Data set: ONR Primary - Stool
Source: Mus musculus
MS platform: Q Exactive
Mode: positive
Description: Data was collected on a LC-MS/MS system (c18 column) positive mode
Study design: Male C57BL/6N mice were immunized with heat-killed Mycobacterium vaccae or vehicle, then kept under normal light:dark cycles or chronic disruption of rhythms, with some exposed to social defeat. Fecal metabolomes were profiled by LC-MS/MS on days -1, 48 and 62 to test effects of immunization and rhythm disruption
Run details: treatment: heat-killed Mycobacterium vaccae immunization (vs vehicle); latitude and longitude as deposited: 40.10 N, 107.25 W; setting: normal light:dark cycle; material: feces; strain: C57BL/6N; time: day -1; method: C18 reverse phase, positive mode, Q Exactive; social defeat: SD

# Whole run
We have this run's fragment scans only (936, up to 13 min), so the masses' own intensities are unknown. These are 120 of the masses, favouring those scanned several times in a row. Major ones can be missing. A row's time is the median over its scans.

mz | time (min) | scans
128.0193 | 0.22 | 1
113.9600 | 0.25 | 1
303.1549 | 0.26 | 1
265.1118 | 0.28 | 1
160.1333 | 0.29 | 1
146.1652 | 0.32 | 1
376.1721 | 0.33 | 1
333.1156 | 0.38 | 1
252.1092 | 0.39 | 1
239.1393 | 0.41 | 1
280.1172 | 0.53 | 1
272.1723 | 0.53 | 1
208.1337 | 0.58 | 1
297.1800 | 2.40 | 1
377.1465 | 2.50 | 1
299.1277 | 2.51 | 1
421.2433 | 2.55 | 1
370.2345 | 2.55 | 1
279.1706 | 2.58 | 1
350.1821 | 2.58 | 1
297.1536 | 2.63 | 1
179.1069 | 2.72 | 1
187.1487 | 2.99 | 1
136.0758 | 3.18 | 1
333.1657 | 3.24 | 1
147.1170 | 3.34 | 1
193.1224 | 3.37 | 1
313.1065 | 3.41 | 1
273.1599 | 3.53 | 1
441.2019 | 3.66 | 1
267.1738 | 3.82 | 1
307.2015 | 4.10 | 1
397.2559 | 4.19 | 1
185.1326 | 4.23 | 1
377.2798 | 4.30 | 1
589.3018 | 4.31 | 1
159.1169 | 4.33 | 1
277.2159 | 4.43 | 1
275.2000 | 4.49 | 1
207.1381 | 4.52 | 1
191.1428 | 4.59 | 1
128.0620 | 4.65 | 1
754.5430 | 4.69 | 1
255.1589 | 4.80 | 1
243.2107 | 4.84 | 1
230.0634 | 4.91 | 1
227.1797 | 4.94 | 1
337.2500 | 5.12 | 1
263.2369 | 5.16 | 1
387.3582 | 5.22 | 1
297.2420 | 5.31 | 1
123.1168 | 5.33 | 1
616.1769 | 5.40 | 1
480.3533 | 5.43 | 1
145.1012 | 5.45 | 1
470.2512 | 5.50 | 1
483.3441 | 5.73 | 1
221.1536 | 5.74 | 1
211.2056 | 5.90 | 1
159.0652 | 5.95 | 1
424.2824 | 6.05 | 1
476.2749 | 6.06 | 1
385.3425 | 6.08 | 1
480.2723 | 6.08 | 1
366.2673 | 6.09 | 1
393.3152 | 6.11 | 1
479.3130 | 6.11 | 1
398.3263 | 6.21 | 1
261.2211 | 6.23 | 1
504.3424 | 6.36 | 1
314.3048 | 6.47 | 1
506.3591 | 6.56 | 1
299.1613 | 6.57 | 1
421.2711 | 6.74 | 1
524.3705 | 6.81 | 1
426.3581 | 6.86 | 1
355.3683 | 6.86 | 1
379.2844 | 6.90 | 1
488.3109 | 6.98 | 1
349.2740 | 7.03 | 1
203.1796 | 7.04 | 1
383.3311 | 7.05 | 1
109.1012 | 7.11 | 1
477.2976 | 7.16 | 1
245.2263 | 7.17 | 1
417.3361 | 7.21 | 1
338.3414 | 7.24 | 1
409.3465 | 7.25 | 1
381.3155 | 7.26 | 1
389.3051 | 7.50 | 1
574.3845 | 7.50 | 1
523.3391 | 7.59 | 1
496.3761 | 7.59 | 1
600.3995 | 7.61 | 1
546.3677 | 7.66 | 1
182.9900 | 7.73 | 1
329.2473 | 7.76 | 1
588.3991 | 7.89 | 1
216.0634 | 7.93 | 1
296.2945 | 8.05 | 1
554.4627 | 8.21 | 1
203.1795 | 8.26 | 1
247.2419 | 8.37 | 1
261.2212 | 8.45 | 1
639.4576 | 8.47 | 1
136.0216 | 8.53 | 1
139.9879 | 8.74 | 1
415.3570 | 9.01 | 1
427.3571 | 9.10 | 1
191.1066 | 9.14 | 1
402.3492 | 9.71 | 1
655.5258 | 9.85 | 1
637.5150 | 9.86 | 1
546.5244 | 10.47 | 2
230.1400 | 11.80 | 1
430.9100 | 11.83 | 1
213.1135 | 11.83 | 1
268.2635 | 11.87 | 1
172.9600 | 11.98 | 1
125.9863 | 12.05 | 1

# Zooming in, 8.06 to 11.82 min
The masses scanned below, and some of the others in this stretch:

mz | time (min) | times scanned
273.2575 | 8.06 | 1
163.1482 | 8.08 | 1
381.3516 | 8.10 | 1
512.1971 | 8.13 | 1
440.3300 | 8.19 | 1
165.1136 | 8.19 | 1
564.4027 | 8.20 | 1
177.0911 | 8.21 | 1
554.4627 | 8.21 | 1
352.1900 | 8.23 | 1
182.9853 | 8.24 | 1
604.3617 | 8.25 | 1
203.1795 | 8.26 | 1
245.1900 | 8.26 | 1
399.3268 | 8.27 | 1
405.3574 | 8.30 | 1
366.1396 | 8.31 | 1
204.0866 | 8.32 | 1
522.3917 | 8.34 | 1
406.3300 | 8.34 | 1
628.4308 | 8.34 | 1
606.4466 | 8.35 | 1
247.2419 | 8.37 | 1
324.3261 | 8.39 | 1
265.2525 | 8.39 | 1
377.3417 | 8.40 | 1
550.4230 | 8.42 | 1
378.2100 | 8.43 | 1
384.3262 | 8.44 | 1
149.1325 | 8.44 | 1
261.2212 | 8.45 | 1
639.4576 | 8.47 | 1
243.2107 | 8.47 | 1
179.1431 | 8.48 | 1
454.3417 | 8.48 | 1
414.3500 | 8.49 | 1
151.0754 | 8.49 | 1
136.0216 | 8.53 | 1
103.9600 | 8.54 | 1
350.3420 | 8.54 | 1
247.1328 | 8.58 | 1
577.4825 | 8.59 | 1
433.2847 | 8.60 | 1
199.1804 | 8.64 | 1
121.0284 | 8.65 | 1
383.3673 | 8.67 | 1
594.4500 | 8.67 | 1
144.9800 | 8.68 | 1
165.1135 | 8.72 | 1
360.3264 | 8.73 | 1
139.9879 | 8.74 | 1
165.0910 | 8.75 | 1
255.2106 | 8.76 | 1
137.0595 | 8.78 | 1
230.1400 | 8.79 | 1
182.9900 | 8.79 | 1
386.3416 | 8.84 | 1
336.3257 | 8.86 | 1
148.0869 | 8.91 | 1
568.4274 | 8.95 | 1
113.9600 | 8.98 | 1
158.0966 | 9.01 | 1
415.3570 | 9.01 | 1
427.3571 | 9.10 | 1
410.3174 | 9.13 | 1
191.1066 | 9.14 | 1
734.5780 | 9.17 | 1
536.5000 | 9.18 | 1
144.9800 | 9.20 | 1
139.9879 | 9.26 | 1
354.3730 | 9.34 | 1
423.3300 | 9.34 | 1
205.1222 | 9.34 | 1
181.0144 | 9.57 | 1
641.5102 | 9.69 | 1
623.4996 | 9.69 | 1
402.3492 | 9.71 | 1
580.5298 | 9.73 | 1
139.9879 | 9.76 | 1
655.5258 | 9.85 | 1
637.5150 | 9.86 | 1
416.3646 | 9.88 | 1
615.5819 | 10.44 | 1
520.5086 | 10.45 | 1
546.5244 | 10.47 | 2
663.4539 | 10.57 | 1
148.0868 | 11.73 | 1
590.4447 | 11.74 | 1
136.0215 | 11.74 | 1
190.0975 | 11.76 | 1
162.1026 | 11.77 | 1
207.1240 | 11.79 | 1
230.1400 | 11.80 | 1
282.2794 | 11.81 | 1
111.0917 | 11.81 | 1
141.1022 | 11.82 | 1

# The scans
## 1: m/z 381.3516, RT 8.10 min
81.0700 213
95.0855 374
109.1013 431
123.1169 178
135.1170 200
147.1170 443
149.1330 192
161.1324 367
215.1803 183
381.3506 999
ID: The ion is C28H45+. Estimated probability 0.98.
Fragment ions:
81.0700 C6H9+
95.0855 C7H11+
109.1013 C8H13+
123.1169 C9H15+
135.1170 C10H15+
147.1170 C11H15+
149.1330 C11H17+
161.1324 C12H17+
215.1803 C16H23+ (C12H22 lost)
381.3506 C28H45+ (precursor)

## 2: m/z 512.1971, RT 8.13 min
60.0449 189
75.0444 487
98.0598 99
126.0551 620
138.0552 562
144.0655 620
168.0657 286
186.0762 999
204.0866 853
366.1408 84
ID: The ion is C20H34NO14+. Estimated probability 1.00. Class: Organooxygen compounds.
Fragment ions:
60.0449 C2H6NO+
75.0444 C3H7O2+
98.0598 C5H8NO+
126.0551 C6H8NO2+
138.0552 C7H8NO2+
144.0655 C6H10NO3+
168.0657 C8H10NO3+
186.0762 C8H12NO4+
204.0866 C8H14NO5+
366.1408 C14H24NO10+ (C6H10O4 lost)

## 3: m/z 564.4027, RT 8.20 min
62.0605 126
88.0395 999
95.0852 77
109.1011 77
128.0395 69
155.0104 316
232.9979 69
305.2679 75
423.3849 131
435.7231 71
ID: Ion formula probably C29H59NO7P+. Estimated probability 0.76.
Fragment ions:
62.0605 C2H8NO+
88.0395 C3H6NO2+
95.0852 C7H11+
109.1011 C8H13+
155.0104 C3H8O5P+
305.2679 C17H37O4+
423.3849 C27H51O3+ (C2H8NO4P lost)

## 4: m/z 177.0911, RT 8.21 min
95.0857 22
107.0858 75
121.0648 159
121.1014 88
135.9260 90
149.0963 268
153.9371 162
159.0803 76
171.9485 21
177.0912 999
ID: The ion is C11H13O2+. Estimated probability 0.99.
Possible structures for C11H12O2 [M+H]+ (probability):
3-(4-methoxyphenyl)-2-methylprop-2-enal, COc1ccc(C=C(C)C=O)cc1 0.14
not listed 0.86
Fragment ions:
95.0857 C7H11+ (C4H2O2 lost)
107.0858 C8H11+ (C3H2O2 lost)
121.0648 C8H9O+ (C3H4O lost)
121.1014 C9H13+ (C2O2 lost)
149.0963 C10H13O+ (CO lost)
159.0803 C11H11O+ (H2O lost)
177.0912 C11H13O2+ (precursor)

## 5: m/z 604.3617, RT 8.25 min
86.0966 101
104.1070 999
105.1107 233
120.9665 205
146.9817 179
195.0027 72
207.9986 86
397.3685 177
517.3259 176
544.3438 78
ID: By mass alone: 104.1070 C5H14NO+, 86.0966 C5H12N+. Often a marker: 104.1070 (choline); isomers are possible. Formula: undetermined. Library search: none.

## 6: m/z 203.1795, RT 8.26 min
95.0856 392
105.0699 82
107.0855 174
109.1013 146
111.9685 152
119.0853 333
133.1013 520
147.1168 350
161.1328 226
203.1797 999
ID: The ion is C15H23+. Estimated probability 1.00.
Fragment ions:
95.0856 C7H11+ (C8H12 lost)
105.0699 C8H9+ (C7H14 lost)
107.0855 C8H11+ (C7H12 lost)
109.1013 C8H13+ (C7H10 lost)
119.0853 C9H11+ (C6H12 lost)
133.1013 C10H13+ (C5H10 lost)
147.1168 C11H15+ (C4H8 lost)
161.1328 C12H17+ (C3H6 lost)
203.1797 C15H23+ (precursor)

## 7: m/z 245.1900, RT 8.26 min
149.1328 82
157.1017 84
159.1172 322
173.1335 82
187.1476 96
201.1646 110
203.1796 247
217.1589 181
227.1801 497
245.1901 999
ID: The ion is C17H25O+. Estimated probability 1.00.
Fragment ions:
149.1328 C11H17+ (C6H8O lost)
157.1017 C12H13+ (C5H12O lost)
159.1172 C12H15+ (C5H10O lost)
173.1335 C13H17+ (C4H8O lost)
187.1476 C14H19+ (C3H6O lost)
201.1646 C15H21+ (C2H4O lost)
203.1796 C15H23+ (C2H2O lost)
217.1589 C15H21O+ (C2H4 lost)
227.1801 C17H23+ (H2O lost)
245.1901 C17H25O+ (precursor)

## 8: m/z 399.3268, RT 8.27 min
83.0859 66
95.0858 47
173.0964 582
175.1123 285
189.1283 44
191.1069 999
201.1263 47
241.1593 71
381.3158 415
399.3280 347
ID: Ion C27H43O2+, likely [M+H]+ of C27H42O2; structure open. Estimated probability 0.90.
Possible structures for C27H42O2 [M+H]+ (probability):
CC(C)CCCC(C)C1CCC2C3=C(CCC21C)C1(C)CCC(O)CC1=CC3=O 0.44
CC1=C(C=CC2=CCCC3(C)C2CCC3C(C)CCCC(C)C)CC(O)CC1=O 0.06
not listed 0.50
Fragment ions:
83.0859 C6H11+
95.0858 C7H11+
173.0964 C12H13O+
175.1123 C12H15O+
189.1283 C13H17O+
191.1069 C12H15O2+
241.1593 C17H21O+ (C10H22O lost)
381.3158 C27H41O+ (H2O lost)
399.3280 C27H43O2+ (precursor)

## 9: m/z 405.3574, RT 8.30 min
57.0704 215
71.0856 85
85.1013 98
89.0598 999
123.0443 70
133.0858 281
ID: [M+H]+ of C23H48O5; a weak lead is 2-[2-[2-(2-pentadecoxyethoxy)ethoxy]ethoxy]ethanol, CCCCCCCCCCCCCCCOCCOCCOCCOCCO or something close to it. Estimated probability 0.68. Class: Organooxygen compounds.
Fragment ions:
57.0704 C4H9+
71.0856 C5H11+
85.1013 C6H13+

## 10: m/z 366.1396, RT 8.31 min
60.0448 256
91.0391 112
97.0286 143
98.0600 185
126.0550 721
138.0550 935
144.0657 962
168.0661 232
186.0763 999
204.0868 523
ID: The ion is C14H24NO10+. Estimated probability 1.00. Class: Organooxygen compounds.
Fragment ions:
60.0448 C2H6NO+
91.0391 C3H7O3+
97.0286 C5H5O2+
98.0600 C5H8NO+
126.0550 C6H8NO2+
138.0550 C7H8NO2+
144.0657 C6H10NO3+
168.0661 C8H10NO3+ (C6H14O7 lost)
186.0763 C8H12NO4+ (C6H12O6 lost)
204.0868 C8H14NO5+ (C6H10O5 lost)

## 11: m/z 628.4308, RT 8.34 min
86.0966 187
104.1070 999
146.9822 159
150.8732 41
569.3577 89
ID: Likely the lipid LPC 24:1 (C32H64NO7P, [M+Na]+). Estimated probability 0.88.
Fragment ions:
86.0966 C5H12N+
104.1070 C5H14NO+
146.9822 C2H5NaO4P+
569.3577 C29H55NaO7P+ (C3H9N lost)

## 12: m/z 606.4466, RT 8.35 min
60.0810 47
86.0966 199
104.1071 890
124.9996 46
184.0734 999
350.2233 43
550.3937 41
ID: Elutes with scan 11, and together they fit one molecule, C32H64NO7P, as [M+Na]+ there and [M+H]+ here. [M+H]+ of LPC 24:1, C32H64NO7P (rule-based lipid annotation).
Fragment ions:
60.0810 C3H10N+
86.0966 C5H12N+
104.1071 C5H14NO+
124.9996 C2H6O4P+
184.0734 C5H15NO4P+

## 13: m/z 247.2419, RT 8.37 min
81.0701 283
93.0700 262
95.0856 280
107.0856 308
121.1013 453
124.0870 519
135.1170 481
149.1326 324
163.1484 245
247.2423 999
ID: The ion is C18H31+. Estimated probability 1.00.
Fragment ions:
81.0701 C6H9+ (C12H22 lost)
93.0700 C7H9+ (C11H22 lost)
95.0856 C7H11+ (C11H20 lost)
107.0856 C8H11+ (C10H20 lost)
121.1013 C9H13+ (C9H18 lost)
135.1170 C10H15+ (C8H16 lost)
149.1326 C11H17+ (C7H14 lost)
163.1484 C12H19+ (C6H12 lost)
247.2423 C18H31+ (precursor)

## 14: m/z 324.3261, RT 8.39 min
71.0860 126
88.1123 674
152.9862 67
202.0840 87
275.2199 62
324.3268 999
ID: The ion is C21H42NO+. May be an in-source fragment. Estimated probability 0.97.
Fragment ions:
71.0860 C5H11+
88.1123 C5H14N+
324.3268 C21H42NO+ (precursor)

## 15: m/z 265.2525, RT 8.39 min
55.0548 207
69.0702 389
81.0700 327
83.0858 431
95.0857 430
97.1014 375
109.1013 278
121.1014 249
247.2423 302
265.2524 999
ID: Lipid FA 18:1 (C18H34O2, [M+H-H2O]+), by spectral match. Double-bond position and branching are not determined.
Fragment ions:
55.0548 C4H7+
69.0702 C5H9+ (C13H24O lost)
81.0700 C6H9+ (C12H24O lost)
83.0858 C6H11+ (C12H22O lost)
95.0857 C7H11+ (C11H22O lost)
97.1014 C7H13+ (C11H20O lost)
109.1013 C8H13+ (C10H20O lost)
121.1014 C9H13+ (C9H20O lost)
247.2423 C18H31+ (H2O lost)
265.2524 C18H33O+ (precursor)

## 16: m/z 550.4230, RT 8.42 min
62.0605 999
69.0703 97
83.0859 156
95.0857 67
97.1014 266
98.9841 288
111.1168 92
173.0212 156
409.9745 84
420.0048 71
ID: A weak lead: LPE O-24:1, C29H60NO6P, [M+H]+. Estimated probability 0.66.
Fragment ions:
62.0605 C2H8NO+
69.0703 C5H9+
83.0859 C6H11+
95.0857 C7H11+
97.1014 C7H13+
98.9841 H4O4P+
111.1168 C8H15+
173.0212 C3H10O6P+

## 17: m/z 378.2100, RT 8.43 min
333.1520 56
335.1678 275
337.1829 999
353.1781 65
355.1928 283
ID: Candidate ion formulas, none certain: C21H32NO3S+ 0.31. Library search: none.

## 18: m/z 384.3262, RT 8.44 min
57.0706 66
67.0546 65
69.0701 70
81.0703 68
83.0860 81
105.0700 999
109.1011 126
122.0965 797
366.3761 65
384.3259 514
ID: Ion C26H42NO+, likely [M+H]+ of C26H41NO; structure open. Estimated probability 0.72. Class: Fatty Acyls.
Fragment ions:
57.0706 C4H9+
67.0546 C5H7+
69.0701 C5H9+
81.0703 C6H9+
83.0860 C6H11+
105.0700 C8H9+
109.1011 C8H13+
122.0965 C8H12N+
384.3259 C26H42NO+ (precursor)

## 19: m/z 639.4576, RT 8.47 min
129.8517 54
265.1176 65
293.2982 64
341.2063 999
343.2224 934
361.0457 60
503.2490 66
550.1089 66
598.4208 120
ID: Candidate ion formulas, none certain: C35H63N2O8+ 0.41. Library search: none.

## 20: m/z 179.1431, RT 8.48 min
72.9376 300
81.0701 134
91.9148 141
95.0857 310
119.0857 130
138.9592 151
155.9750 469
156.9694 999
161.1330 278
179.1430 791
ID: Ion C12H19O+, likely [M+H]+ of C12H18O; structure open.

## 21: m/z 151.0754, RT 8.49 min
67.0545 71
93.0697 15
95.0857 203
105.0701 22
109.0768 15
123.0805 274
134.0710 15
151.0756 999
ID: The ion is C9H11O2+. Estimated probability 1.00.
Fragment ions:
67.0545 C5H7+ (C4H4O2 lost)
93.0697 C7H9+ (C2H2O2 lost)
95.0857 C7H11+ (C2O2 lost)
105.0701 C8H9+ (CH2O2 lost)
123.0805 C8H11O+ (CO lost)
151.0756 C9H11O2+ (precursor)

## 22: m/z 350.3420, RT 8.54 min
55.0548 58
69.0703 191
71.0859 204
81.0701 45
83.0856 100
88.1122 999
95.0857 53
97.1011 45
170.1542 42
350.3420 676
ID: C23H43NO, [M+H]+: *NCCCCC with * = one 18:2 acyl chain or an isomer (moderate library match).
Fragment ions:
55.0548 C4H7+
69.0703 C5H9+
71.0859 C5H11+
81.0701 C6H9+
83.0856 C6H11+
88.1122 C5H14N+
95.0857 C7H11+
97.1011 C7H13+
170.1542 C10H20NO+ (C13H24 lost)
350.3420 C23H44NO+ (precursor)

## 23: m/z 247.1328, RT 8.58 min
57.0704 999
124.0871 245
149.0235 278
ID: Ion formula probably C15H19O3+. Estimated probability 0.74.
Fragment ions:
57.0704 C4H9+ (C11H10O3 lost)
149.0235 C8H5O3+ (C7H14 lost)

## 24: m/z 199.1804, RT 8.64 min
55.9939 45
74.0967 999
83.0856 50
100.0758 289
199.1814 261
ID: Ion C11H23N2O+, likely [M+H]+ of C11H22N2O; structure open. Estimated probability 0.96.
Possible structures for C11H22N2O [M+H]+ (probability):
3-cyclohexyl-1,1-diethylurea, CCN(CC)C(=O)NC1CCCCC1 0.20
not listed 0.80
Fragment ions:
74.0967 C4H12N+ (C7H11NO lost)
83.0856 C6H11+ (C5H12N2O lost)
100.0758 C5H10NO+ (C6H13N lost)
199.1814 C11H23N2O+ (precursor)

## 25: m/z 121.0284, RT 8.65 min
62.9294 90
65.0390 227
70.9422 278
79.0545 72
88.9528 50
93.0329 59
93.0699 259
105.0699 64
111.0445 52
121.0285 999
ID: The ion is C7H5O2+.

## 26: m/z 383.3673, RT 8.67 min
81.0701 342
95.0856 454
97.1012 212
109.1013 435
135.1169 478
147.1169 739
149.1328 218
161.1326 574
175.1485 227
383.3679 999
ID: The ion is C28H47+. Estimated probability 1.00. Class: Steroids and steroid derivatives.
Fragment ions:
81.0701 C6H9+
95.0856 C7H11+
97.1012 C7H13+
109.1013 C8H13+
135.1169 C10H15+
147.1169 C11H15+
149.1328 C11H17+
161.1326 C12H17+
175.1485 C13H19+
383.3679 C28H47+ (precursor)

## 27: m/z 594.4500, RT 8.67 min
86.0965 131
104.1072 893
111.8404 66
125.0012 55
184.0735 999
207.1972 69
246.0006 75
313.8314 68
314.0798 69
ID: [M+H]+ of LPC 23:0, C31H64NO7P (rule-based lipid annotation).
Fragment ions:
86.0965 C5H12N+
104.1072 C5H14NO+
184.0735 C5H15NO4P+

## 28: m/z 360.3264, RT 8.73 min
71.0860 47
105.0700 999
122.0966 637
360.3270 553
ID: Ion C24H42NO+, likely [M+H]+ of C24H41NO; structure open. Estimated probability 0.99. Class: Fatty Acyls.
Fragment ions:
71.0860 C5H11+
105.0700 C8H9+
122.0966 C8H12N+
360.3270 C24H42NO+ (precursor)

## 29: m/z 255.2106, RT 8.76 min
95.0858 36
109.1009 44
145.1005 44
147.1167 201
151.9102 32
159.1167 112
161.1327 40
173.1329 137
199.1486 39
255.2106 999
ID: The ion is C19H27+. Estimated probability 1.00.
Possible structures for C19H30O2 [M+H-2H2O]+ (probability):
CC12CCC3C(CCC4CC(O)CCC43C)C1=CCC2O 0.07
CC12C=CCC1C1C(O)CC3CC(O)CCC3(C)C1CC2 0.05
not listed 0.88
Fragment ions:
95.0858 C7H11+ (C12H16 lost)
109.1009 C8H13+ (C11H14 lost)
145.1005 C11H13+ (C8H14 lost)
147.1167 C11H15+ (C8H12 lost)
159.1167 C12H15+ (C7H12 lost)
161.1327 C12H17+ (C7H10 lost)
173.1329 C13H17+ (C6H10 lost)
199.1486 C15H19+ (C4H8 lost)
255.2106 C19H27+ (precursor)

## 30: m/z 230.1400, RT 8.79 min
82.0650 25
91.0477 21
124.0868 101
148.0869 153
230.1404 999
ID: The ion is C12H16N5+. Estimated probability 0.91.
Fragment ions:
82.0650 C5H8N+ (C7H8N4 lost)
124.0868 C6H10N3+ (C6H6N2 lost)
148.0869 C8H10N3+ (C4H6N2 lost)
230.1404 C12H16N5+ (precursor)

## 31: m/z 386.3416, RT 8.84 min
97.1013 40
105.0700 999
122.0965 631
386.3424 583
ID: A weak lead: FA 18:1 amide of phenethylamine, C26H43NO, [M+H]+. Estimated probability 0.54.
Fragment ions:
97.1013 C7H13+
105.0700 C8H9+
122.0965 C8H12N+
386.3424 C26H44NO+ (precursor)

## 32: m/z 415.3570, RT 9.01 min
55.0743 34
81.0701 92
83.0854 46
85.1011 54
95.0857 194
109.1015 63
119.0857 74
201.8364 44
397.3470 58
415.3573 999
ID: The ion is C28H47O2+. Estimated probability 1.00.
Fragment ions:
81.0701 C6H9+
83.0854 C6H11+
85.1011 C6H13+
95.0857 C7H11+
109.1015 C8H13+
119.0857 C9H11+
397.3470 C28H45O+ (H2O lost)
415.3573 C28H47O2+ (precursor)

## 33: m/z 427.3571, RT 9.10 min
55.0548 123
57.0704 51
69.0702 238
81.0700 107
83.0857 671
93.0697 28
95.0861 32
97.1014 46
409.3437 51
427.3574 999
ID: The ion is C29H47O2+. Estimated probability 1.00. Class: Steroids and steroid derivatives.
Fragment ions:
55.0548 C4H7+
57.0704 C4H9+
69.0702 C5H9+
81.0700 C6H9+
83.0857 C6H11+
93.0697 C7H9+
95.0861 C7H11+
97.1014 C7H13+
427.3574 C29H47O2+ (precursor)

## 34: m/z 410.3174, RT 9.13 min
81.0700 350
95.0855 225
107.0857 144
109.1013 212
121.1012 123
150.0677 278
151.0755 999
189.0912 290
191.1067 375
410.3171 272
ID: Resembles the [M]+ spectrum of delta-Tocotrienol (CC(C)=CCCC(C)=CCCC(C)=CCCC1(C)CCc2cc(O)cc(C)c2O1, m/z 396.3023); the precursor differs by +CH2. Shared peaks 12, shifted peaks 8. That gives C28H42O2+. Reads as one more CH2 (methylated form or homolog). The link is tentative.
Fragment ions:
81.0700 C6H9+
95.0855 C7H11+
107.0857 C8H11+
109.1013 C8H13+
121.1012 C9H13+
151.0755 C9H11O2+
189.0912 C12H13O2+
191.1067 C12H15O2+
410.3171 C28H42O2+ (precursor)

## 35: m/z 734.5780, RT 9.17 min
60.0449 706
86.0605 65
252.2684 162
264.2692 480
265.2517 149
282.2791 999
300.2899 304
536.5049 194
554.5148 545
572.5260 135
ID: Ion C40H80NO10+, likely [M+H]+ of C40H79NO10; structure open. Estimated probability 0.98.
Fragment ions:
60.0449 C2H6NO+
86.0605 C4H8NO+
252.2684 C17H34N+
264.2692 C18H34N+
282.2791 C18H36NO+
300.2899 C18H38NO2+
536.5049 C34H66NO3+ (C6H14O7 lost)
554.5148 C34H68NO4+ (C6H12O6 lost)
572.5260 C34H70NO5+ (C6H10O5 lost)

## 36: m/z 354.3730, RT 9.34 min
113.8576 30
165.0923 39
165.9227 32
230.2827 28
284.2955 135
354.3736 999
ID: The ion is C23H48NO+. Estimated probability 0.93.
Possible structures for C23H47NO [M+H]+ (probability):
N-pentan-3-yloctadecanamide, CCCCCCCCCCCCCCCCCC(=O)NC(CC)CC 0.09
N-(3-methylbutan-2-yl)octadecanamide, CCCCCCCCCCCCCCCCCC(=O)NC(C)C(C)C 0.04
amylamine-C18:0, CCCCCCCCCCCCCCCCCC(=O)NCCCCC 0.03
N-(3-methylbutyl)octadecanamide, CCCCCCCCCCCCCCCCCC(=O)NCCC(C)C 0.03
not listed 0.81
Fragment ions:
284.2955 C18H38NO+ (C5H10 lost)
354.3736 C23H48NO+ (precursor)

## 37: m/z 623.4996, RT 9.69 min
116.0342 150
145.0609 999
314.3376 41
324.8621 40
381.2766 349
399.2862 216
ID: The ion is C36H67N2O6+. Another ion of the same compound would help confirm this. Estimated probability 0.96.
Fragment ions:
116.0342 C4H6NO3+
145.0609 C5H9N2O3+
381.2766 C21H37N2O4+
399.2862 C21H39N2O5+

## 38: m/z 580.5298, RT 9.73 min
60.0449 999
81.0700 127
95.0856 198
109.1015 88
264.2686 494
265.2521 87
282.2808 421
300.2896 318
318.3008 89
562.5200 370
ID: Ion C36H70NO4+, likely [M+H]+ of C36H69NO4; structure open. Estimated probability 0.97.
Fragment ions:
60.0449 C2H6NO+
81.0700 C6H9+
95.0856 C7H11+
109.1015 C8H13+
264.2686 C18H34N+
265.2521 C18H33O+
300.2896 C18H38NO2+
318.3008 C18H40NO3+
562.5200 C36H68NO3+ (H2O lost)

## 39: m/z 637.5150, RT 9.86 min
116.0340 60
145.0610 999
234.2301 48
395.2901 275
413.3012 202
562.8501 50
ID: The ion is C37H69N2O6+. Another ion of the same compound would help confirm this. Estimated probability 0.96.
Fragment ions:
116.0340 C4H6NO3+
145.0610 C5H9N2O3+
395.2901 C22H39N2O4+
413.3012 C22H41N2O5+

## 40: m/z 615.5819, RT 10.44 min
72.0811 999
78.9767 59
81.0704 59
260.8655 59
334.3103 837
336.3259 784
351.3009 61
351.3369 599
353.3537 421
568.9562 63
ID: Ion C40H75N2O2+, likely [M+H]+ of C40H74N2O2; structure open. Estimated probability 0.91. Class: Fatty Acyls.
Possible structures for C40H74N2O2 [M+H]+ (probability):
CCCCCC=CCC=CCCCCCCCC(=O)NCCCCNC(=O)CCCCCCCC=CCCCCCCCC (in silico) 0.18
CCCCCC=CCC=CCCCCCCCC(=O)NCC(C)CNC(=O)CCCCCCCC=CCCCCCCCC (in silico) 0.05
not listed 0.77
Fragment ions:
72.0811 C4H10N+
81.0704 C6H9+
334.3103 C22H40NO+
336.3259 C22H42NO+
351.3009 C21H39N2O2+
351.3369 C22H43N2O+
353.3537 C22H45N2O+

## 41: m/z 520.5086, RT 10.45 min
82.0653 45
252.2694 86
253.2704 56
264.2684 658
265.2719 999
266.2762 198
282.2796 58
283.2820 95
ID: Lipid: Cer 18:1;O2/16:0 (C34H67NO3, [M+H-H2O]+). Double-bond positions are not determined.
Fragment ions:
82.0653 C5H8N+
252.2694 C17H34N+
264.2684 C18H34N+
282.2796 C18H36NO+

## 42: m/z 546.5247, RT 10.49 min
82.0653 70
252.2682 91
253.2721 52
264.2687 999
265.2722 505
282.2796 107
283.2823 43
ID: ceramide; Cer 18:1;O2/18:1; C36H69NO3; [M+H-H2O]+. Double-bond positions are not determined.
Fragment ions:
82.0653 C5H8N+
252.2682 C17H34N+
264.2687 C18H34N+
282.2796 C18H36NO+

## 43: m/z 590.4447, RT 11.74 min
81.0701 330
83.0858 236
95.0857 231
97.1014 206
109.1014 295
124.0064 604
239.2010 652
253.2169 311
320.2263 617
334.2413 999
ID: Ion C32H64NO6S+, likely [M+H]+ of C32H63NO6S; structure open. Estimated probability 0.86. Class: Fatty Acyls.
Fragment ions:
81.0701 C6H9+
83.0858 C6H11+
95.0857 C7H11+
97.1014 C7H13+
109.1014 C8H13+
124.0064 C2H6NO3S+
239.2010 C15H27O2+
253.2169 C16H29O2+
320.2263 C16H34NO3S+
334.2413 C17H36NO3S+

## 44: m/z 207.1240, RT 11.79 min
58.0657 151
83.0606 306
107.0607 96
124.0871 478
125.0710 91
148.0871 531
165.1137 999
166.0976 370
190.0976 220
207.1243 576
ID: The ion is C10H15N4O+. Estimated probability 1.00.
Fragment ions:
58.0657 C3H8N+ (C7H7N3O lost)
83.0606 C4H7N2+ (C6H8N2O lost)
107.0607 C6H7N2+ (C4H8N2O lost)
124.0871 C6H10N3+ (C4H5NO lost)
125.0710 C6H9N2O+ (C4H6N2 lost)
148.0871 C8H10N3+ (C2H5NO lost)
165.1137 C8H13N4+ (C2H2O lost)
166.0976 C8H12N3O+ (C2H3N lost)
190.0976 C10H12N3O+ (NH3 lost)
207.1243 C10H15N4O+ (precursor)

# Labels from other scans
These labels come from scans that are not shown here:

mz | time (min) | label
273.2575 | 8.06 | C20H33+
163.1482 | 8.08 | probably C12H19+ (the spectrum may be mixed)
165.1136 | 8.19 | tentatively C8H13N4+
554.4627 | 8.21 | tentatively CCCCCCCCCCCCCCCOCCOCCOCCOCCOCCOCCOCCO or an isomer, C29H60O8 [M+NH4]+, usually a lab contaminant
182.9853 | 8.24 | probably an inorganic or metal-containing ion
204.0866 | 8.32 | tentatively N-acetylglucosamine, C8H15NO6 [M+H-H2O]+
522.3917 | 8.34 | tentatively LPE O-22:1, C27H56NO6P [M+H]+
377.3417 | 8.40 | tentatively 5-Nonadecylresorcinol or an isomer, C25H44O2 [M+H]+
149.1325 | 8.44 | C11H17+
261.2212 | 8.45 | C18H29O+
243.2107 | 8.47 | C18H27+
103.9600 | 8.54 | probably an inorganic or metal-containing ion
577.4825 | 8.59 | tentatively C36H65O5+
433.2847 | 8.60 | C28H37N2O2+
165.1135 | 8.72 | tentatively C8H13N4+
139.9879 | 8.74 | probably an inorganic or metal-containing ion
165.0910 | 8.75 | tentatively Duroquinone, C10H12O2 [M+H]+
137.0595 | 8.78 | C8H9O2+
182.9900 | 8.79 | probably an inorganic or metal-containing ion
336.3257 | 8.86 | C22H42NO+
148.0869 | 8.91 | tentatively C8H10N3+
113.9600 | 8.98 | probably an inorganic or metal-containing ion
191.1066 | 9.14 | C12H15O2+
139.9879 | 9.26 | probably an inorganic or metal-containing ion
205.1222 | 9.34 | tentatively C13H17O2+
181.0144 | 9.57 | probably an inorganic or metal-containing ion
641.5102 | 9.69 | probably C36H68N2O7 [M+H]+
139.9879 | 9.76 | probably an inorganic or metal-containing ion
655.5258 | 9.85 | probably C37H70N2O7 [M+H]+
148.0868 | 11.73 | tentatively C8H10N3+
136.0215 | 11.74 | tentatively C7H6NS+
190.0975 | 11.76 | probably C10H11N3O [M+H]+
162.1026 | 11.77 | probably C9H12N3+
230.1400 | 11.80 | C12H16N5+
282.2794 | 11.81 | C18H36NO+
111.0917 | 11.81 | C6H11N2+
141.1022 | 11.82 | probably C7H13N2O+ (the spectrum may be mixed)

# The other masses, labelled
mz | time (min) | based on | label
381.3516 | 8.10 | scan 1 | C28H45+
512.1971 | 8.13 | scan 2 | C20H34NO14+
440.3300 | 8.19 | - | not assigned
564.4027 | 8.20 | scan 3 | tentatively C29H59NO7P+
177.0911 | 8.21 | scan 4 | C11H13O2+
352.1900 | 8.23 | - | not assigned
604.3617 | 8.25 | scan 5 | not assigned
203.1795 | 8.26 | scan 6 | C15H23+
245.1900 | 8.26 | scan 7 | C17H25O+
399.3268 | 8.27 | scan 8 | probably C27H42O2 [M+H]+
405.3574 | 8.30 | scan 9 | tentatively 2-[2-[2-(2-pentadecoxyethoxy)ethoxy]ethoxy]ethanol or an isomer, C23H48O5 [M+H]+, usually a lab contaminant
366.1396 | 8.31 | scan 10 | C14H24NO10+
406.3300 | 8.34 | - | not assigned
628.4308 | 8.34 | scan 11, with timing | probably [M+Na]+ of the molecule that gives 606.4466 (LPC 24:1)
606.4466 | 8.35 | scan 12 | LPC 24:1, C32H64NO7P [M+H]+
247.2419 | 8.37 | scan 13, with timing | probably [M+H-2H2O]+ of the molecule that gives 265.2525 (putatively FA 18:1)
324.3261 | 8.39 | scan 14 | C21H42NO+
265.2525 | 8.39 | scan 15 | putatively FA 18:1, C18H34O2 [M+H-H2O]+
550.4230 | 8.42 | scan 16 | tentatively LPE O-24:1, C29H60NO6P [M+H]+
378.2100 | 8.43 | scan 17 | not assigned
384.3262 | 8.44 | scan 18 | probably C26H41NO [M+H]+
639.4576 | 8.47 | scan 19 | not assigned
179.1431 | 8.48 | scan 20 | probably C12H18O [M+H]+
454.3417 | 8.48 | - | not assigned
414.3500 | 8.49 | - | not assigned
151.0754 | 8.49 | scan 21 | C9H11O2+
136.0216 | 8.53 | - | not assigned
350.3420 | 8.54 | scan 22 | probably C23H43NO [M+H]+
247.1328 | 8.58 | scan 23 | tentatively C15H19O3+
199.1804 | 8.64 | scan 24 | probably C11H22N2O [M+H]+
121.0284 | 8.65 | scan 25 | probably C7H5O2+
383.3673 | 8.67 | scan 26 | C28H47+
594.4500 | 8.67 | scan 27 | LPC 23:0, C31H64NO7P [M+H]+
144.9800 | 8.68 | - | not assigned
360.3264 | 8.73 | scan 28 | probably C24H41NO [M+H]+
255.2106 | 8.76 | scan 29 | C19H27+
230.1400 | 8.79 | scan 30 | C12H16N5+
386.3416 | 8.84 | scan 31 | tentatively FA 18:1 amide of phenethylamine, C26H43NO [M+H]+
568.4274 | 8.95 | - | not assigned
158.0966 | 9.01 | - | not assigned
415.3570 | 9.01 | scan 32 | C28H47O2+
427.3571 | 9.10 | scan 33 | C29H47O2+
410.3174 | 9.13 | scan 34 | C28H42O2+
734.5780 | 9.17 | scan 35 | probably C40H79NO10 [M+H]+
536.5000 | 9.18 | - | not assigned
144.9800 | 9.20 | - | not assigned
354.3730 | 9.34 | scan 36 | C23H48NO+
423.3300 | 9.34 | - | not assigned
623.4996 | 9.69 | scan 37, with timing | probably [M+H-H2O]+ of the molecule that gives 641.5102 (C36H68N2O7)
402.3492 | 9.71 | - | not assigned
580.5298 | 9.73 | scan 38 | probably C36H69NO4 [M+H]+
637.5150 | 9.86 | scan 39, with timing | probably [M+H-H2O]+ of the molecule that gives 655.5258 (C37H70N2O7)
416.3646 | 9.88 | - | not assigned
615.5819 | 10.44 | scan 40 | probably C40H74N2O2 [M+H]+
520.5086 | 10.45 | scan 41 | Cer 18:1;O2/16:0, C34H67NO3 [M+H-H2O]+
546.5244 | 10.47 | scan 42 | Cer 18:1;O2/18:1, C36H69NO3 [M+H-H2O]+
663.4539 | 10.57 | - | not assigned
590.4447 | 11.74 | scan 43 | probably C32H63NO6S [M+H]+
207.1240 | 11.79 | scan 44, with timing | probably [M+NH4]+ of the molecule that gives 190.0975 (C10H11N3O)

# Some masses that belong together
- At 8.35 min, 2 masses probably come from one molecule, LPC 24:1 (C32H64NO7P): 606.4466 [M+H]+ and 628.4308 [M+Na]+.
- At 8.39 min, 2 masses probably come from one molecule, putatively FA 18:1 (C18H34O2): 265.2525 [M+H-H2O]+ and 247.2419 [M+H-2H2O]+.
- At 9.69 min, 2 masses probably come from one molecule, C36H68N2O7: 641.5102 [M+H]+ and 623.4996 [M+H-H2O]+.
- At 9.85 min, 2 masses probably come from one molecule, C37H70N2O7: 655.5258 [M+H]+ and 637.5150 [M+H-H2O]+.
- At 11.76 min, 2 masses probably come from one molecule, C10H11N3O: 190.0975 [M+H]+ and 207.1240 [M+NH4]+.